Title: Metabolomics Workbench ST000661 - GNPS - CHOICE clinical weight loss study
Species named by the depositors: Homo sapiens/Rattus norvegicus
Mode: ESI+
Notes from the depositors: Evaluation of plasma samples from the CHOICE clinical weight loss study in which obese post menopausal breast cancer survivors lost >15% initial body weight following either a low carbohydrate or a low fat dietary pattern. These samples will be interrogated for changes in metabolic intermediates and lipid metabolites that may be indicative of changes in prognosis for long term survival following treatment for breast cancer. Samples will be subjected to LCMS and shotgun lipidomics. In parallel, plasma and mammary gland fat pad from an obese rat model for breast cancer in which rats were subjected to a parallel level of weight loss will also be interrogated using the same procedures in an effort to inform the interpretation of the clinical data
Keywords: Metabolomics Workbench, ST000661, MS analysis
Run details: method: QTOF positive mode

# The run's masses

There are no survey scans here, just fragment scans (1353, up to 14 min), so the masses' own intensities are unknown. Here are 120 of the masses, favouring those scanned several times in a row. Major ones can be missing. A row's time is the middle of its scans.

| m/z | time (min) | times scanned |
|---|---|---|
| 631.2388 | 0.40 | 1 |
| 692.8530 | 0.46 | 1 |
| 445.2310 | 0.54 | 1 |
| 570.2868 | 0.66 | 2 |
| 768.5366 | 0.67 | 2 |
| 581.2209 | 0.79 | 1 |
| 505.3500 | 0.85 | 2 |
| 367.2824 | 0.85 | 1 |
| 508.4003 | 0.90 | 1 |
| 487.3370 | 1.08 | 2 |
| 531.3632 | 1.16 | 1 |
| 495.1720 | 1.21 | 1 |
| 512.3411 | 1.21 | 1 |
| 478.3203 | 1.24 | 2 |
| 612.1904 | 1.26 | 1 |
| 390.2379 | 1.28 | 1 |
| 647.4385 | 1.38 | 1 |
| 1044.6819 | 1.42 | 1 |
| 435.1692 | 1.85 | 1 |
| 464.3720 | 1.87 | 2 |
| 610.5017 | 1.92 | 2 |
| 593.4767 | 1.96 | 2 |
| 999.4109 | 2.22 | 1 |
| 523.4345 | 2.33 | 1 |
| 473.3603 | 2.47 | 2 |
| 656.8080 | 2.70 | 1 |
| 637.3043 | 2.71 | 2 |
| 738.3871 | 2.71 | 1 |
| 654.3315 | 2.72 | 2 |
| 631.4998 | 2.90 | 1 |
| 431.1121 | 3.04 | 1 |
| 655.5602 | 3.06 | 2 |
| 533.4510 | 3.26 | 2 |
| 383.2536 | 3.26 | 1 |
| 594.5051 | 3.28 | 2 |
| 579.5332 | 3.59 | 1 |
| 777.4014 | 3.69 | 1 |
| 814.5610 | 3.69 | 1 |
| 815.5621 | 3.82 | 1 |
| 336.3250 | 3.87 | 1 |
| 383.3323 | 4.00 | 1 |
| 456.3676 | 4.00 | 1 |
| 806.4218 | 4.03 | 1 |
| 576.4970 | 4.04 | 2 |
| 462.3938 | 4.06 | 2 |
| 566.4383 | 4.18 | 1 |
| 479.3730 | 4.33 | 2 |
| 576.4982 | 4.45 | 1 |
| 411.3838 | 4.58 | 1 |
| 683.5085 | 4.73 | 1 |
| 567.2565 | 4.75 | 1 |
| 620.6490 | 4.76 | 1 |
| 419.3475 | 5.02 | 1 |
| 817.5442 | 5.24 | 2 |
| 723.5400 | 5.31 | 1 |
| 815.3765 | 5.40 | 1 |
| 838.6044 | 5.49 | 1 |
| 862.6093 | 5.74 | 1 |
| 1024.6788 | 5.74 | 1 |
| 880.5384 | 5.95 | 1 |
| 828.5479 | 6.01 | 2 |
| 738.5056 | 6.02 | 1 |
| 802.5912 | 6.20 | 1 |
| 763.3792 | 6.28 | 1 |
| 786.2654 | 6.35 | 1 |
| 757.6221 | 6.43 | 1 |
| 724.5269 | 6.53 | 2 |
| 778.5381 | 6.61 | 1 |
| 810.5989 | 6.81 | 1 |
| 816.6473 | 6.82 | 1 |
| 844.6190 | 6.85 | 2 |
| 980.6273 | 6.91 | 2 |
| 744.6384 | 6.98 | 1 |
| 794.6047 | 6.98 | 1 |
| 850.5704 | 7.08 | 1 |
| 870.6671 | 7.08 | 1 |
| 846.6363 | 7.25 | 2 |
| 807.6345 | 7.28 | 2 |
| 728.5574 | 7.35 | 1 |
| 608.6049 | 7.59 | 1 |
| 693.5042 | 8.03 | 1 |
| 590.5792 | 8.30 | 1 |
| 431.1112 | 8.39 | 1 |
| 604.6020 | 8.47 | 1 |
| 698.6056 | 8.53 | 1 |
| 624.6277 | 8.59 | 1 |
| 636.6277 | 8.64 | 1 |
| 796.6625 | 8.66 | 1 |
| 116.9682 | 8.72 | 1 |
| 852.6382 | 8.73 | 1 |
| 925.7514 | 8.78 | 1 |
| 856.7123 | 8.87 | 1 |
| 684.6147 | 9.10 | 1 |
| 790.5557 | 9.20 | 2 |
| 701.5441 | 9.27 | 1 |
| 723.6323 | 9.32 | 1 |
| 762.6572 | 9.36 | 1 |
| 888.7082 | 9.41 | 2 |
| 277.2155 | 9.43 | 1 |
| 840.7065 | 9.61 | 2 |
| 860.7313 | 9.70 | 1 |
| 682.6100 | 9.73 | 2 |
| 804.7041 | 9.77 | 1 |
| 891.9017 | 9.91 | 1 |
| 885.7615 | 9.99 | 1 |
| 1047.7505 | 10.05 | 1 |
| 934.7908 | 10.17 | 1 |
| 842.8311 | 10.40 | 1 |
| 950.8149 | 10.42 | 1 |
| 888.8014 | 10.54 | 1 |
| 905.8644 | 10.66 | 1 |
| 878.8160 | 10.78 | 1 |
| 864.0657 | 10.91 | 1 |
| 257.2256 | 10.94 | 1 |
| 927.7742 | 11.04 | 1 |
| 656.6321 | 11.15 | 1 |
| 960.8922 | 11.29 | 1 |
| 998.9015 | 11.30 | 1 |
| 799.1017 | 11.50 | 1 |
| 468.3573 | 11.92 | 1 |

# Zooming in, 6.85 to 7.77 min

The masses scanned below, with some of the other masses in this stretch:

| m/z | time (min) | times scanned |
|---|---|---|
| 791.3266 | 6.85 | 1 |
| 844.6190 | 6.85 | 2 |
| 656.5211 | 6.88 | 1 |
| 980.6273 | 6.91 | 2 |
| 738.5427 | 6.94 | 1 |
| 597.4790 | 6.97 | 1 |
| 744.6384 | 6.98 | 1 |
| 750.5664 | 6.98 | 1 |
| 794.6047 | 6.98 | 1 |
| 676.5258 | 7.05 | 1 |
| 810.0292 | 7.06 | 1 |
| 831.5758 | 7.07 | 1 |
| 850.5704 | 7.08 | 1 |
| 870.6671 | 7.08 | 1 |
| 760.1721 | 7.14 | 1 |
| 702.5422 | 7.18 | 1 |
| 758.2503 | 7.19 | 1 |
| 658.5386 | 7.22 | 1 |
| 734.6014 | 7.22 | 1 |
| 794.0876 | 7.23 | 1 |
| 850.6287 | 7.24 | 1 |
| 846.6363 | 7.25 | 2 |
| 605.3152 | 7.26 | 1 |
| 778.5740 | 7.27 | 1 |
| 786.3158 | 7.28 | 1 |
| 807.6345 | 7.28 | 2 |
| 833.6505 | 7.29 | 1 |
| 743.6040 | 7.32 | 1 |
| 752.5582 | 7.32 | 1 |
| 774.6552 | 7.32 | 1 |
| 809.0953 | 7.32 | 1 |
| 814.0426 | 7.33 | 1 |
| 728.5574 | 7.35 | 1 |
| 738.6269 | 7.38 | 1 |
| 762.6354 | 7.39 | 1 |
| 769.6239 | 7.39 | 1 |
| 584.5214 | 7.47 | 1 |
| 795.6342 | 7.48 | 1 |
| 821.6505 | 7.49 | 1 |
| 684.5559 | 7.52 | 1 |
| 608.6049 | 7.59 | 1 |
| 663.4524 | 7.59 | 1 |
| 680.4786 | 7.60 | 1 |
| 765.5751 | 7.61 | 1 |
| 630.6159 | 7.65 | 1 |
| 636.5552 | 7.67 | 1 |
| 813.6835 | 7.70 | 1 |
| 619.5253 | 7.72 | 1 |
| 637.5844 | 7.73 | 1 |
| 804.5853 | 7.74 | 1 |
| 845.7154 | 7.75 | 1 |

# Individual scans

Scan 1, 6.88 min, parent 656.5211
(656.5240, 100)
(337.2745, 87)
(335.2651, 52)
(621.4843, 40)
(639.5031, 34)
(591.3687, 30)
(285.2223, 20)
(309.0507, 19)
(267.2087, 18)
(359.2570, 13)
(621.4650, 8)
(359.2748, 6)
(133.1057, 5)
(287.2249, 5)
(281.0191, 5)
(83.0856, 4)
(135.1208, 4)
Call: Fragments are those of a diacylglycerol. Mass fits DG 18:2_20:5, C41H66O5, as [M+NH4]+.
Fragment ions: 656.5240 C41H70NO5+ (precursor) | 359.2748 C27H35+ | 359.2570 C23H35O3+ | 337.2745 C21H37O3+ | 285.2223 C20H29O+ | 83.0856 C6H11+

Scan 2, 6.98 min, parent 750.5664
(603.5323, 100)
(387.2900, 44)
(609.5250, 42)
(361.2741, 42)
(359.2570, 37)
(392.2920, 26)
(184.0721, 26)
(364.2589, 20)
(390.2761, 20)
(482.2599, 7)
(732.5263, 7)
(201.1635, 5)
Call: Tentative composition C40H81NO9P+. This scan alone may not settle the call. (p = 0.70).
Fragment ions: 392.2920 C20H43NO4P+ | 390.2761 C20H41NO4P+ | 387.2900 C25H39O3+ | 361.2741 C23H37O3+ | 359.2570 C23H35O3+ | 201.1635 C15H21+

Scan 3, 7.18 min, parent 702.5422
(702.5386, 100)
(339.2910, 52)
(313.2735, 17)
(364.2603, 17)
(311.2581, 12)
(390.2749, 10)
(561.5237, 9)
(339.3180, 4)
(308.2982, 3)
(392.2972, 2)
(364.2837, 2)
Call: [M+H]+ of C39H76NO7P. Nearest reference: PE O-34:2; the fit is partial. Compound class: ether phosphatidylethanolamine.
Fragment ions: 702.5386 C39H77NO7P+ (precursor) | 364.2603 C18H39NO4P+ | 339.2910 C21H39O3+ | 313.2735 C19H37O3+ | 311.2581 C19H35O3+

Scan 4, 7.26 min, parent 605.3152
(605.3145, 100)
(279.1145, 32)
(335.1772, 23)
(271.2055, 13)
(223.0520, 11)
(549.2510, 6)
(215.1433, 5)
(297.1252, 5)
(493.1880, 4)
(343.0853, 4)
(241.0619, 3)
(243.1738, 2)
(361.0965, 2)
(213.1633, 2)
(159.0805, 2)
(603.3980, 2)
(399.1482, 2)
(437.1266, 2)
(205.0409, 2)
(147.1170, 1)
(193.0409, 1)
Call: [M+H]+ of C33H50O6P2. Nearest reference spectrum Bis (2,4-di-tert-butylphenyl) pentaerythritol diphosphite, C1OP(Oc2ccc(C(C)(C)C)cc2C(C)(C)C)OCC12COP(Oc1ccc(C(C)(C)C)cc1C(C)(C)C)OC2; the fit is partial, so an isomer is as likely.
Fragment ions: 605.3145 C33H51O6P2+ (precursor) | 335.1772 C19H28O3P+ | 279.1145 C15H20O3P+ | 271.2055 C19H27O+ | 243.1738 C17H23O+ | 223.0520 C11H12O3P+ | 215.1433 C15H19O+ | 213.1633 C16H21+ | 159.0805 C11H11O+

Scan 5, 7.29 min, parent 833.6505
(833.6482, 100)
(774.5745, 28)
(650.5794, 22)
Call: Lipid SM 42:3;O2 (C47H91N2O6P, [M+Na]+); chains and positions are not fixed. (p = 0.97).
Fragment ions: 833.6482 C47H91N2NaO6P+ (precursor) | 774.5745 C44H82NNaO6P+

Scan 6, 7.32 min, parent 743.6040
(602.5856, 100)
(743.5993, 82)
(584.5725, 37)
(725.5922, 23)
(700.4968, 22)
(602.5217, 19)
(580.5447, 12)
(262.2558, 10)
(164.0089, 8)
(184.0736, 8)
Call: Composition C42H84N2O6P+; not identified further. (p = 0.99). Likely class: Organic phosphoric acids and derivatives.
Fragment ions: 743.5993 C42H84N2O6P+ (precursor) | 602.5856 C40H76NO2+ | 580.5447 C40H70NO+ | 184.0736 C5H15NO4P+

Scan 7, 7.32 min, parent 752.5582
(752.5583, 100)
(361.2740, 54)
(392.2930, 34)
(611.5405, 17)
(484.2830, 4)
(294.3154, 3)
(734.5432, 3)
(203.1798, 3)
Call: Lipid PE O-38:5 (C43H78NO7P, [M+H]+); chains and positions are not fixed. (p = 0.99).
Fragment ions: 752.5583 C43H79NO7P+ (precursor) | 611.5405 C41H71O3+ | 484.2830 C25H43NO6P+ | 392.2930 C20H43NO4P+ | 361.2740 C23H37O3+ | 294.3154 C20H40N+ | 203.1798 C15H23+

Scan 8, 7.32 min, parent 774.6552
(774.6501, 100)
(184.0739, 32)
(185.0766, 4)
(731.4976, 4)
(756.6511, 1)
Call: Tentatively the lipid SM 39:1;O2 (C44H89N2O6P, [M+H]+). The selected precursor is its M+1 isotope peak. (p = 0.55)

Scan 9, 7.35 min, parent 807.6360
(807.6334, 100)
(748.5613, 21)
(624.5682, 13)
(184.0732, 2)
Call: Lipid SM 40:2;O2 (C45H89N2O6P, [M+Na]+); chains and positions are not fixed. (p = 0.99).
Fragment ions: 807.6334 C45H89N2NaO6P+ (precursor) | 748.5613 C42H80NNaO6P+ | 624.5682 C40H75NNaO2+

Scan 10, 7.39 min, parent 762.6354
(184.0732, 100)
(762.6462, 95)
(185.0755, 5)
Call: Level 3: PC O-35:0 | C43H88NO7P | [M+H]+.
Fragment ions: 762.6462 C43H89NO7P+ (precursor) | 184.0732 C5H15NO4P+

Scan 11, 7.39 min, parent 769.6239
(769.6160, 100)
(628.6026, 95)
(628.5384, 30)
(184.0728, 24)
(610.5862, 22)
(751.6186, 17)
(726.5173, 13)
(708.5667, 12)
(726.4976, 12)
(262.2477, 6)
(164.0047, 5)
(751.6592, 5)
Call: Composition C44H86N2O6P+; not identified further. (p = 0.97). Likely class: Organic phosphoric acids and derivatives.
Fragment ions: 769.6160 C44H86N2O6P+ (precursor) | 708.5667 C42H79NO5P+ | 628.6026 C42H78NO2+ | 184.0728 C5H15NO4P+

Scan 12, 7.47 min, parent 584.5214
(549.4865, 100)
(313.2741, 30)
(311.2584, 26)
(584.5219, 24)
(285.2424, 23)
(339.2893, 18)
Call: DG 32:1, C35H66O5, [M+NH4]+; diacylglycerol by its class-specific fragments.
Fragment ions: 584.5219 C35H70NO5+ (precursor) | 549.4865 C35H65O4+ | 339.2893 C21H39O3+ | 313.2741 C19H37O3+ | 311.2584 C19H35O3+ | 285.2424 C17H33O3+

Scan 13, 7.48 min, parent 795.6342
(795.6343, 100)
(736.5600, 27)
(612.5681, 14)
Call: Ion C44H89N2NaO6P+, likely [M+Na]+ of C44H89N2O6P; structure open. (p = 0.95). Likely class: Sphingolipids.
Fragment ions: 795.6343 C44H89N2NaO6P+ (precursor) | 736.5600 C41H80NNaO6P+ | 612.5681 C39H75NNaO2+

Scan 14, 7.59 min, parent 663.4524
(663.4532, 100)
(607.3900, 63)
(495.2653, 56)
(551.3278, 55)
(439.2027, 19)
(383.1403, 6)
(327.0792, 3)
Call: [M+H]+ of Tris(2,4-di-tert-butylphenyl)phosphate (C42H63O4P); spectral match. C(C)(C)(C)c1cc(C(C)(C)C)ccc1OP(=O)(Oc1ccc(C(C)(C)C)cc1C(C)(C)C)Oc1ccc(C(C)(C)C)cc1C(C)(C)C.
Fragment ions: 663.4532 C42H64O4P+ (precursor) | 607.3900 C38H56O4P+ | 551.3278 C34H48O4P+ | 495.2653 C30H40O4P+ | 439.2027 C26H32O4P+ | 383.1403 C22H24O4P+

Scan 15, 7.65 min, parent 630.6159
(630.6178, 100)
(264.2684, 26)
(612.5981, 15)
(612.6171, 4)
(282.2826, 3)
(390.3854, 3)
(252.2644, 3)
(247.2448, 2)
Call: Cer 18:1;O2/24:1, C42H81NO3, [M+H-H2O]+; ceramide by its class-specific fragments.
Fragment ions: 630.6178 C42H80NO2+ (precursor) | 264.2684 C18H34N+

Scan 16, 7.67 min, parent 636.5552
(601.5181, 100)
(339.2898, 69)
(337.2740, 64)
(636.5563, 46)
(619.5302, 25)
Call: DG 18:1_18:2, C39H70O5, [M+NH4]+; diacylglycerol by its class-specific fragments.
Fragment ions: 636.5563 C39H74NO5+ (precursor) | 619.5302 C39H71O5+ | 601.5181 C39H69O4+ | 339.2898 C21H39O3+ | 337.2740 C21H37O3+

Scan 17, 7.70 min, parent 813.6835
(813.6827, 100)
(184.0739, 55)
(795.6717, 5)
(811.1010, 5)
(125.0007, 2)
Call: SM 42:2;O2, C47H93N2O6P, [M+H]+; sphingomyelin by its class-specific fragments. Sum composition; the individual chains are not resolved.
Fragment ions: 813.6827 C47H94N2O6P+ (precursor) | 795.6717 C47H92N2O5P+ | 184.0739 C5H15NO4P+ | 125.0007 C2H6O4P+

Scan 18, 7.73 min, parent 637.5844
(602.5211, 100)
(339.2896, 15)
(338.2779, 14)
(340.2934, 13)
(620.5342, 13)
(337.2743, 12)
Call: Tentative composition C39H77N2O4+. Some main peaks are unassigned, so the spectrum may be mixed.

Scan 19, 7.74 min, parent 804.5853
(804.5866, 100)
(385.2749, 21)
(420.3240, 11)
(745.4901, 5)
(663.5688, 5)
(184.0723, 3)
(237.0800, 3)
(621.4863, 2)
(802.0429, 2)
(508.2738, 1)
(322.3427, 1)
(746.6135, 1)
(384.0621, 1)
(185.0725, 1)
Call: Composition C47H83NO7P+; not identified further. (p = 0.95). Likely class: Glycerophospholipids.
Fragment ions: 804.5866 C47H83NO7P+ (precursor) | 420.3240 C22H47NO4P+ | 385.2749 C25H37O3+

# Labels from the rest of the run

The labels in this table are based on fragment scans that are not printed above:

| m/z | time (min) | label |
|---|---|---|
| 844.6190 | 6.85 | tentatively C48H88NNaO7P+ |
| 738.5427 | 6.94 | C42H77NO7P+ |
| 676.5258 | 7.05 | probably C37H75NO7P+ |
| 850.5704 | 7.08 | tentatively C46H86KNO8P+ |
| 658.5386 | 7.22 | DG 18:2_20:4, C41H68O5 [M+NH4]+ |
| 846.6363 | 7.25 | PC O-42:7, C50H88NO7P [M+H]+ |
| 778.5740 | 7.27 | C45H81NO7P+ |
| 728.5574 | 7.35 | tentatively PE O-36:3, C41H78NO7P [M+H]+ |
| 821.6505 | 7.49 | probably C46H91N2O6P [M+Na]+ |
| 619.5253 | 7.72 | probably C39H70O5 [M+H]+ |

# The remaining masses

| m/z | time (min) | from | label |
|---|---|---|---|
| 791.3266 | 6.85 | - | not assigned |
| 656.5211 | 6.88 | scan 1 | DG 18:2_20:5, C41H66O5 [M+NH4]+ |
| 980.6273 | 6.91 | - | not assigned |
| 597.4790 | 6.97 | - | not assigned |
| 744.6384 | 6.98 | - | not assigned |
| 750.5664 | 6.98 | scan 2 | tentatively C40H81NO9P+ |
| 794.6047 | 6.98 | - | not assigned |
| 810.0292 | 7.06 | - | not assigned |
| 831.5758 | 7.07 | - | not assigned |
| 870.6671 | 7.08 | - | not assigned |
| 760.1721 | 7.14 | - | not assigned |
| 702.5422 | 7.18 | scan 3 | tentatively PE O-34:2 or an isomer, C39H76NO7P [M+H]+ |
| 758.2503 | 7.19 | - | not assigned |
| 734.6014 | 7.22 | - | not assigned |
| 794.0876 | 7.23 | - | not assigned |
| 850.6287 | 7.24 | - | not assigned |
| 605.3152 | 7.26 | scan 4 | tentatively Bis (2,4-di-tert-butylphenyl) pentaerythritol diphosphite or an isomer, C33H50O6P2 [M+H]+, usually a lab contaminant |
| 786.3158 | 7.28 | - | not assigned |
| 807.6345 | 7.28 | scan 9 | SM 40:2;O2, C45H89N2O6P [M+Na]+ |
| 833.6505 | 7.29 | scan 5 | SM 42:3;O2, C47H91N2O6P [M+Na]+ |
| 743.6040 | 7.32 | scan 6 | C42H84N2O6P+ |
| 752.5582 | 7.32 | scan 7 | PE O-38:5, C43H78NO7P [M+H]+ |
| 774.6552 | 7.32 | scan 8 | perhaps an isotope peak of C44H90N2O6P+ |
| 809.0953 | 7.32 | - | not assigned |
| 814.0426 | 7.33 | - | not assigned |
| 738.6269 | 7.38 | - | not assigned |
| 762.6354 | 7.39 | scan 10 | PC O-35:0, C43H88NO7P [M+H]+ |
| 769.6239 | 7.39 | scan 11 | C44H86N2O6P+ |
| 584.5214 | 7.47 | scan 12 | DG 32:1, C35H66O5 [M+NH4]+ |
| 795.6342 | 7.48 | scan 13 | probably C44H89N2O6P [M+Na]+ |
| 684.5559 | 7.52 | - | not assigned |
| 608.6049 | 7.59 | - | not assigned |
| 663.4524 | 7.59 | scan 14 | putatively Tris(2,4-di-tert-butylphenyl)phosphate, C42H63O4P [M+H]+, usually a lab contaminant |
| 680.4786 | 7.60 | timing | probably [M+NH4]+ of the molecule that gives 663.4524 (putatively Tris(2,4-di-tert-butylphenyl)phosphate), usually a lab contaminant |
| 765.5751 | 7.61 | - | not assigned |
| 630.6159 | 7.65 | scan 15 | Cer 18:1;O2/24:1, C42H81NO3 [M+H-H2O]+ |
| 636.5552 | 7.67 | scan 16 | DG 18:1_18:2, C39H70O5 [M+NH4]+ |
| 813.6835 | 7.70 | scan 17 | SM 42:2;O2, C47H93N2O6P [M+H]+ |
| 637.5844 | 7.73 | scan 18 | tentatively C39H77N2O4+ (the spectrum may be mixed) |
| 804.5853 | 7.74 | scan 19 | C47H83NO7P+ |
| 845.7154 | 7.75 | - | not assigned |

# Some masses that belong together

- At 7.59 min, 2 masses probably come from one molecule, putatively Tris(2,4-di-tert-butylphenyl)phosphate (C42H63O4P), usually a lab contaminant: 663.4524 [M+H]+ and 680.4786 [M+NH4]+.